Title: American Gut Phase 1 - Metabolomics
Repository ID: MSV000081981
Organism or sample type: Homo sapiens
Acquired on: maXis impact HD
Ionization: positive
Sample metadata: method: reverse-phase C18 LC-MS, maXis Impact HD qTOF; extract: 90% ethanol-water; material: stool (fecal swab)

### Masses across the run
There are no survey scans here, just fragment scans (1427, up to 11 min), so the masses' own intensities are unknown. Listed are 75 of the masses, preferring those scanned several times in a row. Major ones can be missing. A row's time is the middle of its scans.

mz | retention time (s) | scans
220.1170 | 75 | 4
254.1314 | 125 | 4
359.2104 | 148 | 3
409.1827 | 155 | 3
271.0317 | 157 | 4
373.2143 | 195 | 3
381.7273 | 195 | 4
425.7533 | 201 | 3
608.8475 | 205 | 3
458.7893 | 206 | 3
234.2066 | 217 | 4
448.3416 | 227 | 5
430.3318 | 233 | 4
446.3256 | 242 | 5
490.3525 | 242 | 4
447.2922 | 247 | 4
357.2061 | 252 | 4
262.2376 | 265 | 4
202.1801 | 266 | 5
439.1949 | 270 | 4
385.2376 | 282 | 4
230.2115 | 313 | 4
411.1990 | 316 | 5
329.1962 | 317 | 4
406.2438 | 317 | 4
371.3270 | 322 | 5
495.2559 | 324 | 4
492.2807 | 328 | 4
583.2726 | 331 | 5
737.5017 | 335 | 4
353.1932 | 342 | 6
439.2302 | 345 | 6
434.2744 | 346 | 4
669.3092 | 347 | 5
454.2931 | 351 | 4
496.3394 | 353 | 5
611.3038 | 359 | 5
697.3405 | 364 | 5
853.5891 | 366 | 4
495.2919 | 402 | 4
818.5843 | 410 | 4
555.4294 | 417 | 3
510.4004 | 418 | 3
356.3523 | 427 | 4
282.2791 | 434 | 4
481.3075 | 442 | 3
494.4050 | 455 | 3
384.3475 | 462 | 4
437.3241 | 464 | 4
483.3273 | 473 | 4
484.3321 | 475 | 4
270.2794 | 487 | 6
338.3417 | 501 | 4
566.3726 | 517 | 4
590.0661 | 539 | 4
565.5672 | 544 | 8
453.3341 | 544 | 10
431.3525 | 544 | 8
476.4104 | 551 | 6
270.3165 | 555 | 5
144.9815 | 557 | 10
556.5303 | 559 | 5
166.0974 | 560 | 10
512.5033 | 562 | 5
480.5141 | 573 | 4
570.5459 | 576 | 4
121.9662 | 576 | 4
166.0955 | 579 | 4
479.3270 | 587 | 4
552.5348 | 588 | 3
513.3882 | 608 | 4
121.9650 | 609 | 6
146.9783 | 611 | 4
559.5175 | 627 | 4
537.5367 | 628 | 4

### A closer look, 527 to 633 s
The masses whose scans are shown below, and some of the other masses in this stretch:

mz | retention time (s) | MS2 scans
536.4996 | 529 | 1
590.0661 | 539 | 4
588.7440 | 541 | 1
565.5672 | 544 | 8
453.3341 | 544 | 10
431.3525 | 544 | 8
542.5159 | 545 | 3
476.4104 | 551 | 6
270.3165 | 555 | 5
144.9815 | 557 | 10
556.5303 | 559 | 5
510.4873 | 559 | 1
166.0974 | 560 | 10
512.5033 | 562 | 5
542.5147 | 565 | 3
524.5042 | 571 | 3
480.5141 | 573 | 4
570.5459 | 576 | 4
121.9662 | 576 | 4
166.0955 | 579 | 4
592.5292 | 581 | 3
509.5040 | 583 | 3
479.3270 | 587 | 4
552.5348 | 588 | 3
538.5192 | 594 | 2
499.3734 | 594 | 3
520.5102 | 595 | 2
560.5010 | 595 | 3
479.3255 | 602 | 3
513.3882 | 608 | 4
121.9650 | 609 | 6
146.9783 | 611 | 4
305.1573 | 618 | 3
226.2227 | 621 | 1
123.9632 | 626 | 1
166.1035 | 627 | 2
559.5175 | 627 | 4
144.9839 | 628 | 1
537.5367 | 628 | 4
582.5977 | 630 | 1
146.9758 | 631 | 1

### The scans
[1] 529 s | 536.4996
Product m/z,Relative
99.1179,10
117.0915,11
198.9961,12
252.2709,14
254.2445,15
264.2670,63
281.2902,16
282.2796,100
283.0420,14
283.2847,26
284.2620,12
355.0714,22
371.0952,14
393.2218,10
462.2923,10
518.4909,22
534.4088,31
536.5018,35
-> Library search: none. No confident formula. Small ions: 117.0915 C6H13O2+.

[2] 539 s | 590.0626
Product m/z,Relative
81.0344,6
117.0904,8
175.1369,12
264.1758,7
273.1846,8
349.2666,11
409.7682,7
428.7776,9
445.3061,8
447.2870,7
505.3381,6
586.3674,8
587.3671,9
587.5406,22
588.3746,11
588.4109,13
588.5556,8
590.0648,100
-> Reads as inorganic or metal-containing ion. A better scan would help confirm this. Estimated probability 0.51.

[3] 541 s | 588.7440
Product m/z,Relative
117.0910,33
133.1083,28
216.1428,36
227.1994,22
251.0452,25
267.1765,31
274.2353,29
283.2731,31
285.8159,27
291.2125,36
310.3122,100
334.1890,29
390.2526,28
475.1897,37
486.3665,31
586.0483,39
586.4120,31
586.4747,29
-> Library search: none. No confident formula. Small ions: 117.0910 C6H13O2+.

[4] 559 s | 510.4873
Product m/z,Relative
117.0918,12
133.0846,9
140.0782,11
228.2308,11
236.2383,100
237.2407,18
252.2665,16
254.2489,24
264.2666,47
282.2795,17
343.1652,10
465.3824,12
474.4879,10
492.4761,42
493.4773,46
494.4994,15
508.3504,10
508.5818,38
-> Cer 32:1;O2, C32H63NO3, [M+H]+; ceramide by its class-specific fragments.
Assigned peaks:
- 492.4761 = C32H62NO2+ loss of H2O
- 282.2795 = C18H36NO+
- 264.2666 = C18H34N+
- 254.2489 = C16H32NO+
- 252.2665 = C17H34N+
- 228.2308 = C14H30NO+

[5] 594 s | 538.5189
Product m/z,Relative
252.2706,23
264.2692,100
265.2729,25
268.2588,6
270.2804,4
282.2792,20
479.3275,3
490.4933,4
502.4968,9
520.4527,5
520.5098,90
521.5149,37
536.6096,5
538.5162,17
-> Fragments are those of a ceramide. Mass fits Cer 18:1;O2/16:0, C34H67NO3, as [M+H]+.
Assigned peaks:
- 538.5162 = C34H68NO3+ precursor
- 520.5098 = C34H66NO2+ loss of H2O
- 502.4968 = C34H64NO+ loss of 2 H2O
- 282.2792 = C18H36NO+
- 264.2692 = C18H34N+

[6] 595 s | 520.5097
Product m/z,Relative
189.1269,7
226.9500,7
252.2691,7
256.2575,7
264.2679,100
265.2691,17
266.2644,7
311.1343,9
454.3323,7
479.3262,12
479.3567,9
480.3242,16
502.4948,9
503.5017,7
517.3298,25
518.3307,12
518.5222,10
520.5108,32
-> Appears at about the same time as scan 5, and the two masses fit one molecule, C34H67NO3, as [M+H]+ there and [M+H-H2O]+ here. So this ion is probably C34H66NO2+.
Assigned peaks:
- 520.5108 = C34H66NO2+ precursor
- 502.4948 = C34H64NO+ loss of H2O
- 264.2679 = C18H34N+
- 252.2691 = C17H34N+
- 189.1269 = C13H17O+

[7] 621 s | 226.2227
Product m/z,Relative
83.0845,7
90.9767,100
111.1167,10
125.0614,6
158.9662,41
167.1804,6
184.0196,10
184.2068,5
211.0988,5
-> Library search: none. No confident formula.

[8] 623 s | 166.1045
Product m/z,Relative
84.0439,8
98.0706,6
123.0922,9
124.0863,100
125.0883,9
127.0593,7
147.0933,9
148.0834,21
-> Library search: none. No confident formula. Small ions: 98.0706 C4H8N3+.

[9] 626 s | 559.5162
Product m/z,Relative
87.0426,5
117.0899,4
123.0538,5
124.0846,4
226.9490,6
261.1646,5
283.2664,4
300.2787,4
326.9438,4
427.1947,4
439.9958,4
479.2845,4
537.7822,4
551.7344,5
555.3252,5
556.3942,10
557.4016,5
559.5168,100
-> Best ion formula, uncertain: C34H68N2NaO2+. Another ion of the same compound would help confirm this.

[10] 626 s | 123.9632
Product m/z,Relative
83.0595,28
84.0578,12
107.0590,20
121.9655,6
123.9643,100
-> Reads as inorganic or metal-containing ion. A better scan would help confirm this. Estimated probability 0.67.

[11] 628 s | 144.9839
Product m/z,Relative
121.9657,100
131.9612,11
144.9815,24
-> Best ion formula, uncertain: C5H2N2NaS+. A better scan would help confirm this. Much of the strong signal is not assigned to this ion.

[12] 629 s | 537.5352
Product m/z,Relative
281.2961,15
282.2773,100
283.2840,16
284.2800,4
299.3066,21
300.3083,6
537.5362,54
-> [M+H]+ of C34H68N2O2; a weak lead is N-[2-(hexadecanoylamino)ethyl]hexadecanamide, CCCCCCCCCCCCCCCC(=O)NCCNC(=O)CCCCCCCCCCCCCCC or something close to it. Estimated probability 0.65. Likely class: Fatty Acyls.
Assigned peaks:
- 537.5362 = C34H69N2O2+ precursor
- 299.3066 = C18H39N2O+
- 282.2773 = C18H36NO+
- 281.2961 = C18H37N2+

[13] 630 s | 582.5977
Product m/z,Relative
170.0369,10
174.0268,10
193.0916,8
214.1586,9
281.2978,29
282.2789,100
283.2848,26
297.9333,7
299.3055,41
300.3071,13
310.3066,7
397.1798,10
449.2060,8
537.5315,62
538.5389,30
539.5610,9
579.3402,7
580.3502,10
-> [M+NH4]+ of C36H72N2O2; probably N-[2-(hexadecanoylamino)ethyl]octadecanamide, CCCCCCCCCCCCCCCCCC(=O)NCCNC(=O)CCCCCCCCCCCCCCC or a near isomer. Estimated probability 0.71.
Assigned peaks:
- 537.5315 = C34H69N2O2+ loss of C2H7N
- 299.3055 = C18H39N2O+
- 282.2789 = C18H36NO+

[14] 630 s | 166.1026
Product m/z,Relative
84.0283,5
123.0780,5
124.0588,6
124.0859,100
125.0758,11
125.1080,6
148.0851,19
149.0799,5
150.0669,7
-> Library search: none. No confident formula.

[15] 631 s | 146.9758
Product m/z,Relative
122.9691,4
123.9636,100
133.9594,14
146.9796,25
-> Reads as inorganic or metal-containing ion. Estimated probability 0.80.

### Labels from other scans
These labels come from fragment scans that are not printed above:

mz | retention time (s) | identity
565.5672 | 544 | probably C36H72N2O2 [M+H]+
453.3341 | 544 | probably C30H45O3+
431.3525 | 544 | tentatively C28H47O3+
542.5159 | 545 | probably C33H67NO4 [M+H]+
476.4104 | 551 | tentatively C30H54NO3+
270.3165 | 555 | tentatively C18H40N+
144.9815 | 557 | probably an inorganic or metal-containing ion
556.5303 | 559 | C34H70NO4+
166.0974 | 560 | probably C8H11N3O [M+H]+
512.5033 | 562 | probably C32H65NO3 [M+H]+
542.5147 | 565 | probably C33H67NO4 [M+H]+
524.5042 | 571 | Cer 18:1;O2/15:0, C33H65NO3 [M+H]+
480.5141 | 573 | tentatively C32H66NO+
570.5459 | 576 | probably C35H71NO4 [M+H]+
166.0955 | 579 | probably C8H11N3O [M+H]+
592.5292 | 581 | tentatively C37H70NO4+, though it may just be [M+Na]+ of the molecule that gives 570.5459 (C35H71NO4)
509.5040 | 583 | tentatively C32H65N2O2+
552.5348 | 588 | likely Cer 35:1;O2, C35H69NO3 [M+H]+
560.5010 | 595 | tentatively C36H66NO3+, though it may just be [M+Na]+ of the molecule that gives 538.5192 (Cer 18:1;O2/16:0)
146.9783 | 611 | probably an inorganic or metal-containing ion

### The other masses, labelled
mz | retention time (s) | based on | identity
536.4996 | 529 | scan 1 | unknown
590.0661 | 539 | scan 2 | probably an inorganic or metal-containing ion
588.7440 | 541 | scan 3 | unknown
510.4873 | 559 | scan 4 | Cer 32:1;O2, C32H63NO3 [M+H]+
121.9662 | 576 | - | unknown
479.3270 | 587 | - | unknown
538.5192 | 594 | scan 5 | Cer 18:1;O2/16:0, C34H67NO3 [M+H]+
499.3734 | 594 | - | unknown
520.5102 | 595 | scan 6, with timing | probably [M+H-H2O]+ of the molecule that gives 538.5192 (Cer 18:1;O2/16:0)
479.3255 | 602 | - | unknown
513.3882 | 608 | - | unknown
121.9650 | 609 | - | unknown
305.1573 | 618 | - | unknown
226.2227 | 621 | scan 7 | unknown
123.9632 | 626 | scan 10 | probably an inorganic or metal-containing ion
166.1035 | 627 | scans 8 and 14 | unknown
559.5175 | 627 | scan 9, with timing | probably [M+Na]+ of the molecule that gives 537.5367 (tentatively N-[2-(hexadecanoylamino)ethyl]hexadecanamide or an isomer), usually a lab contaminant
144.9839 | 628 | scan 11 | tentatively C5H2N2NaS+ (the spectrum may be mixed)
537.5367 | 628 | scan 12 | tentatively N-[2-(hexadecanoylamino)ethyl]hexadecanamide or an isomer, C34H68N2O2 [M+H]+, usually a lab contaminant
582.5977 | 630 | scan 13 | likely N-[2-(hexadecanoylamino)ethyl]octadecanamide or an isomer, C36H72N2O2 [M+NH4]+, usually a lab contaminant
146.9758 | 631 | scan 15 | probably an inorganic or metal-containing ion

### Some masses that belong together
- At 594 s, 2 masses probably come from one molecule, Cer 18:1;O2/16:0 (C34H67NO3): 538.5192 [M+H]+ and 520.5102 [M+H-H2O]+.
- At 628 s, 2 masses probably come from one molecule, tentatively N-[2-(hexadecanoylamino)ethyl]hexadecanamide or an isomer (C34H68N2O2), usually a lab contaminant: 537.5367 [M+H]+ and 559.5175 [M+Na]+.